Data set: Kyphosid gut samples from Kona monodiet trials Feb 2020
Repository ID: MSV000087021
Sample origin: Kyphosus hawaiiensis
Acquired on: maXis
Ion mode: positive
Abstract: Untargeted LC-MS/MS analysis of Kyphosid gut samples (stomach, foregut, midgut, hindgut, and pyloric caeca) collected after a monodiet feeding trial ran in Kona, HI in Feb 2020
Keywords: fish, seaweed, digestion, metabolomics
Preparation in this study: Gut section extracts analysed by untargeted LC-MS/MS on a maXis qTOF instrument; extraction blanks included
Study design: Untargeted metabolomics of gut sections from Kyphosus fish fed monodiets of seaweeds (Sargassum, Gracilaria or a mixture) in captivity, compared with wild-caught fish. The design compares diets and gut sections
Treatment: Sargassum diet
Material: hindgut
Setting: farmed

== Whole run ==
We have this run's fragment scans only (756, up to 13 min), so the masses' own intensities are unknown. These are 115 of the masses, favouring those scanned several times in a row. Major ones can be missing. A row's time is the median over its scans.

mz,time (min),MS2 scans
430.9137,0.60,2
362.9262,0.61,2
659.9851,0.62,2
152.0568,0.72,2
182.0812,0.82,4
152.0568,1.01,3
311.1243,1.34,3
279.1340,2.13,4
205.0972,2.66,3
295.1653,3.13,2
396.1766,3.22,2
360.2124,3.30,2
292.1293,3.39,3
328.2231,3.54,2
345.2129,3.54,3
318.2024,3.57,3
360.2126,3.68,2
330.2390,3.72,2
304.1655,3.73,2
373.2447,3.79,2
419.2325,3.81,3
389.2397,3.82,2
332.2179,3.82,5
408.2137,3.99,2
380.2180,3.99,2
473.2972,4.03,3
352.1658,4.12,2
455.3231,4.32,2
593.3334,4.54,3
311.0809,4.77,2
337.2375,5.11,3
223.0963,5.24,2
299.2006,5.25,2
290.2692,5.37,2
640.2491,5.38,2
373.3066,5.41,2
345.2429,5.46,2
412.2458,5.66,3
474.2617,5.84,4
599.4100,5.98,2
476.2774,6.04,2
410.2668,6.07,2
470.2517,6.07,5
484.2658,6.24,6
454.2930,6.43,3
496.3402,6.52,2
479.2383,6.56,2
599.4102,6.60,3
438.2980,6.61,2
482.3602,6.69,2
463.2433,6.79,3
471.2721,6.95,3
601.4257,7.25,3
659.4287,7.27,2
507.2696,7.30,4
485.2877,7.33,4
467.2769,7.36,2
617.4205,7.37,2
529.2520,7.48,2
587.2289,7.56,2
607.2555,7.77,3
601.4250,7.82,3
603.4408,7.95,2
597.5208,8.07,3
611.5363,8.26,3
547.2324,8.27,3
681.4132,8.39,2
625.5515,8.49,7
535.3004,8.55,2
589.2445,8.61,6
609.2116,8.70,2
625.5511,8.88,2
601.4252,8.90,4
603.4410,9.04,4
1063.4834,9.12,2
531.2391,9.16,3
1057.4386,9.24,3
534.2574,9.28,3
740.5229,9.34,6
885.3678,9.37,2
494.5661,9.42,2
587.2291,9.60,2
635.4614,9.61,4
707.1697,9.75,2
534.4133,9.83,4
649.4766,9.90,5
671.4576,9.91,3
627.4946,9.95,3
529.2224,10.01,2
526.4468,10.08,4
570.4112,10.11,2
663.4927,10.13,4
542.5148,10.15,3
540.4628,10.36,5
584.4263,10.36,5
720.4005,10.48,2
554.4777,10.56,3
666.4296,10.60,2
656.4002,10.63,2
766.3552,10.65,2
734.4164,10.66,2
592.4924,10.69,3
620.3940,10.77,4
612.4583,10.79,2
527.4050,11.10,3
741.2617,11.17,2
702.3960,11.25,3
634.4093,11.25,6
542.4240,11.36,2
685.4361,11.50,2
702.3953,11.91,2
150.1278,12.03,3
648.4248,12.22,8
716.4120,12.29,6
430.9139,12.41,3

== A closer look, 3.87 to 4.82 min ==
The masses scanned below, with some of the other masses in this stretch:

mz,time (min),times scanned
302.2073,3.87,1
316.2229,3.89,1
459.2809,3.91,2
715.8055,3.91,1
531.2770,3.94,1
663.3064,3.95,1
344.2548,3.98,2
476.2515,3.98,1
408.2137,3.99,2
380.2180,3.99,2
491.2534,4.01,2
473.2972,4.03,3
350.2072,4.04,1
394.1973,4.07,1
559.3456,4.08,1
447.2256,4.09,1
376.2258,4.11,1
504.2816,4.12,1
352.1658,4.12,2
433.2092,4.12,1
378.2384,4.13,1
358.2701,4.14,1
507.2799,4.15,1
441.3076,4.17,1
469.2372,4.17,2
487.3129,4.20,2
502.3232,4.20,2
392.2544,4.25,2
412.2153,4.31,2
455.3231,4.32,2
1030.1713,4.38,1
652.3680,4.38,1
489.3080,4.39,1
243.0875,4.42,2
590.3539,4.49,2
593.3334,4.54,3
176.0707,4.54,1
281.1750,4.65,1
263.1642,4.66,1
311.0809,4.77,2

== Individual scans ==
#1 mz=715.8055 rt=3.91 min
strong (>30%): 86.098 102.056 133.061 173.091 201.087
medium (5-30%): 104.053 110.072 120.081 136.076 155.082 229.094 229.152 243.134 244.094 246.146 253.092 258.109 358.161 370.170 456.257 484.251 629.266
Fragments with one fitting formula: 155.082 C7H11N2O2+, 136.076 C8H10NO+, 120.081 C8H10N+, 110.072 C5H8N3+. Possible markers: 136.076 (tyrosine immonium), 120.081 (phenylalanine immonium), 110.072 (histidine immonium).

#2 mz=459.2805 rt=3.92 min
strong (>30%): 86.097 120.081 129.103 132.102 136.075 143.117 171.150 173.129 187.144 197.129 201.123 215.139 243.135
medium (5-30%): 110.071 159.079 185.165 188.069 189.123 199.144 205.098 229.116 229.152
Best ion formula, uncertain: C21H39N4O7+. This scan alone may not settle the call. Confidence 0.70.
Peaks:
  86.097: C5H12N+
  110.071: C5H8N3+
  120.081: C8H10N+
  129.103: C6H13N2O+
  132.102: C6H14NO2+
  136.075: C6H8N4+•
  143.117: C7H15N2O+
  159.079: C9H9N3+•
  171.150: C9H19N2O+
  173.129: C8H17N2O2+
  185.165: C10H21N2O+
  187.144: C9H19N2O2+
  189.123: C8H17N2O3+
  197.129: C10H17N2O2+
  205.098: C11H13N2O2+
  215.139: C10H19N2O3+
  243.135: C11H19N2O4+

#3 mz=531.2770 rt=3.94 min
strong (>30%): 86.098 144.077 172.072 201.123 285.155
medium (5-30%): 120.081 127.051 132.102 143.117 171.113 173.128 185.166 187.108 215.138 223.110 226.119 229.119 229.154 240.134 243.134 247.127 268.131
Best ion formula, uncertain: C22H39N6O9+. The call may need more than this one scan. Confidence 0.67.
Peaks:
  120.081: C8H10N+
  127.051: C5H7N2O2+
  132.102: C6H14NO2+
  144.077: C5H10N3O2+
  171.113: C8H15N2O2+
  172.072: C6H10N3O3+
  185.166: C10H21N2O+
  187.108: C8H15N2O3+
  226.119: C10H16N3O3+
  229.119: C10H17N2O4+
  229.154: C11H21N2O3+
  240.134: C11H18N3O3+
  243.134: C11H19N2O4+
  268.131: C14H20O5+•
  285.155: C11H25O8+

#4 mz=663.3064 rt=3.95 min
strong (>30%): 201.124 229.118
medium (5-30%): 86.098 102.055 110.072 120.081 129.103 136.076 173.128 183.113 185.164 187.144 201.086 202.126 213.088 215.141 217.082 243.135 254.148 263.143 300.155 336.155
Fragments with one fitting formula: 129.103 C6H13N2O+, 120.081 C8H10N+.

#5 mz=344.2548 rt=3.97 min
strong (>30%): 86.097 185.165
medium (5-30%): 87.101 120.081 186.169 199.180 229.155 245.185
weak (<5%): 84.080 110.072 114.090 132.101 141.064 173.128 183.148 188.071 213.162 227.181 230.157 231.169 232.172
Tentatively Val-Leu-Ile, CCC(C)C(NC(=O)C(CC(C)C)NC(=O)C(N)C(C)C)C(=O)O or a related isomer (C17H33N3O4, [M+H]+). Confidence 0.51.
Peaks:
  86.097: C5H12N+
  120.081: C8H10N+
  185.165: C10H21N2O+ (loss of C7H13NO3)
  188.071: C11H10NO2+
  199.180: C11H23N2O+ (loss of C6H11NO3)
  229.155: C11H21N2O3+ (loss of C6H13NO)

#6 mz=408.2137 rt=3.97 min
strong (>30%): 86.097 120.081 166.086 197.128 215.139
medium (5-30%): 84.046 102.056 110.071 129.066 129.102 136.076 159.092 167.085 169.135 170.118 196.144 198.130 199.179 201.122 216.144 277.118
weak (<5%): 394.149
Tentatively Glu-Leu-Phe, CC(C)CC(NC(=O)C(N)CCC(=O)O)C(=O)NC(Cc1ccccc1)C(=O)O or a related isomer (C20H29N3O6, [M+H]+). Confidence 0.56. Likely class: Polypeptides.
Peaks:
  84.046: C4H6NO+
  86.097: C5H12N+
  102.056: C4H8NO2+
  110.071: C5H8N3+
  120.081: C8H10N+
  129.066: C5H9N2O2+
  129.102: C6H13N2O+
  136.076: C8H10NO+
  159.092: C10H11N2+
  166.086: C9H12NO2+
  167.085: C13H11+
  170.118: C9H16NO2+
  196.144: C10H18N3O+
  197.128: C10H17N2O2+
  215.139: C10H19N2O3+ (loss of C10H11NO3)
  277.118: C14H17N2O4+ (loss of C6H13NO2)

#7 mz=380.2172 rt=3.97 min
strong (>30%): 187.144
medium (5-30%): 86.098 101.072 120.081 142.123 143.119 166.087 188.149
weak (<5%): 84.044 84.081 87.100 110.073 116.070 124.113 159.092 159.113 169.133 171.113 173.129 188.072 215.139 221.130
C19H30N3O5+; most likely C19H29N3O5 as [M+H]+. No structure assigned. Confidence 0.97. Likely class: Polypeptides.
Peaks:
  101.072: C4H9N2O+
  120.081: C8H10N+
  124.113: C8H14N+
  142.123: C8H16NO+
  143.119: C7H15N2O+
  166.087: C9H12NO2+
  169.133: C9H17N2O+
  187.144: C9H19N2O2+ (loss of C10H11NO3)
Structure candidates for C19H29N3O5 [M+H]+, most likely first:
  Thr-Ile-Phe, CCC(C)C(NC(=O)C(N)C(C)O)C(=O)NC(Cc1ccccc1)C(=O)O 0.44
  Thr-Leu-Phe, CC(C)CC(NC(=O)C(N)C(C)O)C(=O)NC(Cc1ccccc1)C(=O)O 0.07
  not listed 0.49

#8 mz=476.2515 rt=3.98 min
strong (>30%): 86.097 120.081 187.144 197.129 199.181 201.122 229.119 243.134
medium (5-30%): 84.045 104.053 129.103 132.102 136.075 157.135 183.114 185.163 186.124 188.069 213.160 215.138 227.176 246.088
Fragments with one fitting formula: 157.135 C8H17N2O+, 132.102 C6H14NO2+, 129.103 C6H13N2O+, 120.081 C8H10N+, 86.097 C5H12N+, 84.045 C4H6NO+. Possible markers: 120.081 (phenylalanine immonium), 86.097 (leucine or isoleucine immonium), 84.045 (glutamate or glutamine fragment).

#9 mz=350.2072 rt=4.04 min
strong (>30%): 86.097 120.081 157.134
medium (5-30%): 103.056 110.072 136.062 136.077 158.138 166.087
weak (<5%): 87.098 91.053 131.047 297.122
Tentatively Ile-Ala-Phe, CCC(C)C(N)C(=O)NC(C)C(=O)NC(Cc1ccccc1)C(=O)O or a related isomer (C18H27N3O4, [M+H]+). Confidence 0.69.
Peaks:
  86.097: C5H12N+
  110.072: C5H8N3+
  120.081: C8H10N+
  157.134: C8H17N2O+ (loss of C10H11NO3)
  166.087: C9H12NO2+ (loss of C9H16N2O2)

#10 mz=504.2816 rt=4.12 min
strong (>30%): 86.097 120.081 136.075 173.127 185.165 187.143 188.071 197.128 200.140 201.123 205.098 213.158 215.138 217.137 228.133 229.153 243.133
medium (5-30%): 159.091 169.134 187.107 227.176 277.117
Best ion formula, uncertain: C25H38N5O6+. Confidence 0.78.
Peaks:
  86.097: C5H12N+
  120.081: C8H10N+
  136.075: C8H10NO+
  169.134: C9H17N2O+
  185.165: C10H21N2O+
  187.107: C8H15N2O3+
  188.071: C11H10NO2+
  197.128: C8H15N5O+•
  200.140: C9H18N3O2+
  201.123: C9H17N2O3+
  205.098: C11H13N2O2+
  227.176: C12H23N2O2+
  243.133: C9H17N5O3+•
  277.117: C12H15N5O3+•

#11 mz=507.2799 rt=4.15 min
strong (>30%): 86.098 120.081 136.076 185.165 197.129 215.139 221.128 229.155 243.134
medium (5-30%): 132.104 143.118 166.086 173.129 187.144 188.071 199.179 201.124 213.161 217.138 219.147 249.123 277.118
Ion formula C23H40N4NaO7+; adduct and structure open. Another ion of the same compound would help confirm this. Confidence 0.96.
Peaks:
  120.081: C8H10N+
  136.076: C8H10NO+
  143.118: C7H15N2O+
  166.086: C7H10N4O+•
  173.129: C8H17N2O2+
  185.165: C10H21N2O+
  187.144: C9H19N2O2+
  188.071: C11H10NO2+
  197.129: C10H17N2O2+
  201.124: C9H17N2O3+
  215.139: C10H19N2O3+
  219.147: C11H20N2NaO+
  221.128: C10H18N2NaO2+
  229.155: C11H21N2O3+
  243.134: C11H19N2O4+
  249.123: C11H18N2NaO3+
  277.118: C14H17N2O4+

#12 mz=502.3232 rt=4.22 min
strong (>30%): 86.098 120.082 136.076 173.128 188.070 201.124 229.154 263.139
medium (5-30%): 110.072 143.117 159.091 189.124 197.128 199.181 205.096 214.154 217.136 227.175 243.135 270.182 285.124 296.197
Best ion formula, uncertain: C23H44N5O7+. Confidence 0.69.
Peaks:
  86.098: C5H12N+
  110.072: C5H8N3+
  120.082: C8H10N+
  136.076: C8H10NO+
  143.117: C7H15N2O+
  173.128: C8H17N2O2+
  188.070: C11H10NO2+
  189.124: C8H17N2O3+
  197.128: C10H17N2O2+
  199.181: C11H23N2O+
  201.124: C9H17N2O3+
  205.096: C9H11N5O+•
  227.175: C12H23N2O2+
  229.154: C11H21N2O3+
  243.135: C11H19N2O4+
  270.182: C13H24N3O3+
  296.197: C15H26N3O3+

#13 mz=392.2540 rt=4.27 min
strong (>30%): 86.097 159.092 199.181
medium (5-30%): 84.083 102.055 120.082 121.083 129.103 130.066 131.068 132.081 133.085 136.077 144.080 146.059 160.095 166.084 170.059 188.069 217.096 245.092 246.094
Tentatively Leu-Leu-Phe, CC(C)CC(N)C(=O)NC(CC(C)C)C(=O)NC(Cc1ccccc1)C(=O)O or a related isomer (C21H33N3O4, [M+H]+). Confidence 0.51.
Peaks:
  86.097: C5H12N+
  102.055: C4H8NO2+
  120.082: C8H10N+
  129.103: C6H13N2O+
  130.066: C9H8N+
  132.081: C9H10N+
  136.077: C8H10NO+
  159.092: C10H11N2+
  199.181: C11H23N2O+ (loss of C10H11NO3)
Structure candidates for C21H33N3O4 [M+H]+, most likely first:
  Leu-Leu-Phe, CC(C)CC(N)C(=O)NC(CC(C)C)C(=O)NC(Cc1ccccc1)C(=O)O 0.10
  Leu-Ile-Phe, CCC(C)C(NC(=O)C(N)CC(C)C)C(=O)NC(Cc1ccccc1)C(=O)O 0.04
  not listed 0.86

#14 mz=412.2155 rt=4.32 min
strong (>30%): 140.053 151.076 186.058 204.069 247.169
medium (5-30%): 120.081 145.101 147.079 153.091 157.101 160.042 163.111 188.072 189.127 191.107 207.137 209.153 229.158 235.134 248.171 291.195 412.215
Best ion formula, uncertain: C21H34NO5S+. Confidence 0.65.
Peaks:
  120.081: C8H10N+
  140.053: C7H10NS+
  145.101: C11H13+
  151.076: C9H11O2+
  153.091: C9H13O2+
  157.101: C12H13+
  186.058: C8H12NO2S+
  188.072: C11H10NO2+
  189.127: C13H17O+
  191.107: C12H15O2+
  204.069: C8H14NO3S+
  235.134: C14H19O3+ (loss of C7H15NO2S)
  247.169: C16H23O2+ (loss of C5H11NO3S)
  291.195: C18H27O3+ (loss of C3H7NO2S)
  412.215: C21H34NO5S+ (precursor)

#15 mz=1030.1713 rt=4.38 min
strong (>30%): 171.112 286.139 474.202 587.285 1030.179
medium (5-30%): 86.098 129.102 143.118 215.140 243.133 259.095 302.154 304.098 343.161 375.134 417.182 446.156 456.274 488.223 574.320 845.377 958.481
Fragments with one fitting formula: 143.118 C7H15N2O+, 129.102 C6H13N2O+.

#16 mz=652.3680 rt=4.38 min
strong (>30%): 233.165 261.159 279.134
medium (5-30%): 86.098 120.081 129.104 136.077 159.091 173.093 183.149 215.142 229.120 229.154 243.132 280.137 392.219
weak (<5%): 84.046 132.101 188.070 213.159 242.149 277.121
Fragments with one fitting formula: 173.093 C7H13N2O3+, 136.077 C8H10NO+, 120.081 C8H10N+. Possible markers: 120.081 (phenylalanine immonium).

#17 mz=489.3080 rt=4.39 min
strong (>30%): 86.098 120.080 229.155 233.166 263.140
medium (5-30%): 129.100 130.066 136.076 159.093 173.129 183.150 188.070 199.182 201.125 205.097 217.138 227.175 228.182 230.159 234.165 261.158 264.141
C26H41N4O5+; most likely C26H40N4O5 as [M+H]+. No structure assigned. Confidence 0.97.
Peaks:
  86.098: C5H12N+
  120.080: C8H10N+
  130.066: C9H8N+
  136.076: C8H10NO+
  173.129: C8H17N2O2+
  183.150: C10H19N2O+
  188.070: C9H8N4O+•
  199.182: C11H23N2O+
  201.125: C9H17N2O3+
  205.097: C11H13N2O2+
  229.155: C11H21N2O3+
  233.166: C14H21N2O+
  263.140: C14H19N2O3+

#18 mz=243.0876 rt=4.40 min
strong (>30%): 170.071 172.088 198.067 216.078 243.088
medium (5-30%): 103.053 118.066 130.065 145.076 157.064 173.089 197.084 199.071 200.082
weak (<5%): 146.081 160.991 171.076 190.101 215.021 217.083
Putatively lumichrome (C12H10N4O2, [M+H]+): Cc1cc2nc3[nH]c(=O)[nH]c(=O)c3nc2cc1C. Class: Pteridines and derivatives.
Peaks:
  118.066: C8H8N+ (loss of C4H3N3O2)
  130.065: C9H8N+ (loss of C3H3N3O2)
  145.076: C9H9N2+ (loss of C3H2N2O2)
  170.071: C10H8N3+ (loss of C2H3NO2)
  172.088: C10H10N3+ (loss of C2HNO2)
  197.084: C11H9N4+ (loss of CH2O2)
  198.067: C11H8N3O+ (loss of CH3NO)
  200.082: C11H10N3O+ (loss of HNCO)
  216.078: C11H10N3O2+ (loss of HCN)
  243.088: C12H11N4O2+ (precursor)

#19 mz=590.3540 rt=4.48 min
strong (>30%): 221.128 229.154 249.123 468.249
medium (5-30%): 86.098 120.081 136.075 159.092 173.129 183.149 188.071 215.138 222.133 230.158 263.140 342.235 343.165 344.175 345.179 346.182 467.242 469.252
Fragments with one fitting formula: 173.129 C8H17N2O2+, 159.092 C10H11N2+, 120.081 C8H10N+. Possible markers: 120.081 (phenylalanine immonium).

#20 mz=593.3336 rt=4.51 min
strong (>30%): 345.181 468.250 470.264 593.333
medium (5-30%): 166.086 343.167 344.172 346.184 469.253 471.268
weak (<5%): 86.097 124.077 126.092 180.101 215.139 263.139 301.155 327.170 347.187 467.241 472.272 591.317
Tentatively Urobilinogen, CCC1=C(C)C(Cc2[nH]c(Cc3[nH]c(CC4NC(=O)C(C)=C4CC)c(C)c3CCC(=O)O)c(CCC(=O)O)c2C)NC1=O (C33H44N4O6, [M+H]+). Confidence 0.59. Likely class: Tetrapyrroles and derivatives.
Peaks:
  166.086: C9H12NO2+
  343.167: C19H23N2O4+
  345.181: C19H25N2O4+
  468.250: C26H34N3O5+ (loss of C7H11NO)
  593.333: C33H45N4O6+ (precursor)
Structure candidates for C33H44N4O6 [M+H]+, most likely first:
  Urobilinogen, CCC1=C(C)C(Cc2[nH]c(Cc3[nH]c(CC4NC(=O)C(C)=C4CC)c(C)c3CCC(=O)O)c(CCC(=O)O)c2C)NC1=O 0.59
  CCC=C(C)C(Cc1[nH]c(C=C2N=C(CC3NC(=O)C(C)=C3CC)C(C)=C2CCC(=O)O)c(CCC(=O)O)c1C)NC=O 0.04
  CCC1=C(C)C(Cc2[nH]c(Cc3[nH]c(CC4NC(=O)C(CC)=C4C)c(C)c3CCC(=O)O)c(CCC(=O)O)c2C)NC1=O 0.04
  not listed 0.33

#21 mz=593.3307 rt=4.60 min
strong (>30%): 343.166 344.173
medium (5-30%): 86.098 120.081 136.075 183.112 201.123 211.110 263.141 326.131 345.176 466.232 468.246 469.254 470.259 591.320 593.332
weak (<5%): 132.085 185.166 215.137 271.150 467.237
C33H45N4O6+; most likely C33H44N4O6 as [M+H]+. No structure assigned. Confidence 0.70. Likely class: Tetrapyrroles and derivatives.
Peaks:
  86.098: C5H12N+
  120.081: C8H10N+
  185.166: C10H21N2O+
  263.141: C14H19N2O3+
  343.166: C19H23N2O4+
  344.173: C19H24N2O4+•
  593.332: C33H45N4O6+ (precursor)
Structure candidates for C33H44N4O6 [M+H]+, most likely first:
  CCC1=C(C)C(Cc2[nH]c(C=C3N=C(CC4NC(=O)C(C)C4CC)C(C)=C3CCC(=O)O)c(CCC(=O)O)c2C)NC1=O (in silico) 0.16
  not listed 0.84

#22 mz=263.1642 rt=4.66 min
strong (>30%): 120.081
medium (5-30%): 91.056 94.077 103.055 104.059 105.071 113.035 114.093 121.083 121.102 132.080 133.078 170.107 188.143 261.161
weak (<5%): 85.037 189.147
Fragments with one fitting formula: 103.055 C8H7+.

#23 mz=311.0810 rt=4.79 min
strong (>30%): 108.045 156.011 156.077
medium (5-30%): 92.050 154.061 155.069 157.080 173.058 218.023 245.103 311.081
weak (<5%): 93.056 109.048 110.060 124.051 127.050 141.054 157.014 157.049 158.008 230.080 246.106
[M+H]+ of C12H14N4O4S, probably Sulfadimethoxine, COc1cc(NS(=O)(=O)c2ccc(N)cc2)nc(OC)n1. Confidence 0.79. Likely class: Benzene and substituted derivatives.
Peaks:
  92.050: C6H6N+ (piece *c1ccc(N)cc1)
  108.045: C6H6NO+
  154.061: C6H8N3O2+ (piece *Nc1cc(OC)nc(OC)n1)
  156.011: C6H6NO2S+ (piece *S(=O)(=O)c1ccc(N)cc1)
  156.077: C6H10N3O2+ (piece *Nc1cc(OC)nc(OC)n1)
  218.023: C6H8N3O4S+ (piece *S(=O)(=O)Nc1cc(OC)nc(OC)n1)
  245.103: C12H13N4O2+ (loss of H2O2S)
  311.081: C12H15N4O4S+ (precursor)
Structure candidates for C12H14N4O4S [M+H]+, most likely first:
  Sulfadimethoxine, COc1cc(NS(=O)(=O)c2ccc(N)cc2)nc(OC)n1 0.79
  sulphamoprine, COc1cc(OC)nc(NS(=O)(=O)c2ccc(N)cc2)n1 0.09
  Sulfadoxine, COc1ncnc(NS(=O)(=O)c2ccc(N)cc2)c1OC 0.05
  not listed 0.07

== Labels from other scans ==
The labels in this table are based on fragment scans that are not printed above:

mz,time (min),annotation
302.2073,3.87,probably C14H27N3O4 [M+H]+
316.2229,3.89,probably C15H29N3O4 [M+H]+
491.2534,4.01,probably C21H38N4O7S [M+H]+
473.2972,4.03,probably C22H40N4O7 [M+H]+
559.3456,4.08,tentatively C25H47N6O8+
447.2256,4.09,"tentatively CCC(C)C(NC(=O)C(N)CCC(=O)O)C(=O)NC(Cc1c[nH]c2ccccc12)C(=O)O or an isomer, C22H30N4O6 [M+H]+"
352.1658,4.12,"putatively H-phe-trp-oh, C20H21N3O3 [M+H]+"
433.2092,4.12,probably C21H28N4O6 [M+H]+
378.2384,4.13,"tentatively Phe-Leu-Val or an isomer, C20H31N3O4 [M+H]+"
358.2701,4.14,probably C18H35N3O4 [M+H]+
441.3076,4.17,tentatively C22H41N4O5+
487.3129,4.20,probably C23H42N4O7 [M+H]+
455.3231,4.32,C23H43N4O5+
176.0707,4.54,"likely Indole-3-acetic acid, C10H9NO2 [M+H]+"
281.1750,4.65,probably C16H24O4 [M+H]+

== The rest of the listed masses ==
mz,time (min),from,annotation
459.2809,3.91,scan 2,tentatively C21H39N4O7+
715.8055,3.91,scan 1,unassigned
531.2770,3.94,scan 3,tentatively C22H39N6O9+
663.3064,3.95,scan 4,unassigned
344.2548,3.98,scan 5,"tentatively Val-Leu-Ile or an isomer, C17H33N3O4 [M+H]+"
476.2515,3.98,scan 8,unassigned
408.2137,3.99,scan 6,"tentatively Glu-Leu-Phe or an isomer, C20H29N3O6 [M+H]+"
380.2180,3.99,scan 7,probably C19H29N3O5 [M+H]+
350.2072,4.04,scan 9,"tentatively Ile-Ala-Phe or an isomer, C18H27N3O4 [M+H]+"
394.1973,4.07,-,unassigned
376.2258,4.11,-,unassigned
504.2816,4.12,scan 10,tentatively C25H38N5O6+
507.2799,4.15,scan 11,probably C23H40N4NaO7+
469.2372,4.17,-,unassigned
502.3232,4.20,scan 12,tentatively C23H44N5O7+
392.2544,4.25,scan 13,"tentatively Leu-Leu-Phe or an isomer, C21H33N3O4 [M+H]+"
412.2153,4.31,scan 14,tentatively C21H34NO5S+
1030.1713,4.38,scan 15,unassigned
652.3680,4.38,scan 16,unassigned
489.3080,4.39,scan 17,probably C26H40N4O5 [M+H]+
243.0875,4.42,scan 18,"putatively lumichrome, C12H10N4O2 [M+H]+"
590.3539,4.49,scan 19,unassigned
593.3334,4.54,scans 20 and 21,"tentatively Urobilinogen, C33H44N4O6 [M+H]+"
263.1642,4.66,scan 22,unassigned
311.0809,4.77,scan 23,"likely Sulfadimethoxine, C12H14N4O4S [M+H]+, often an added standard"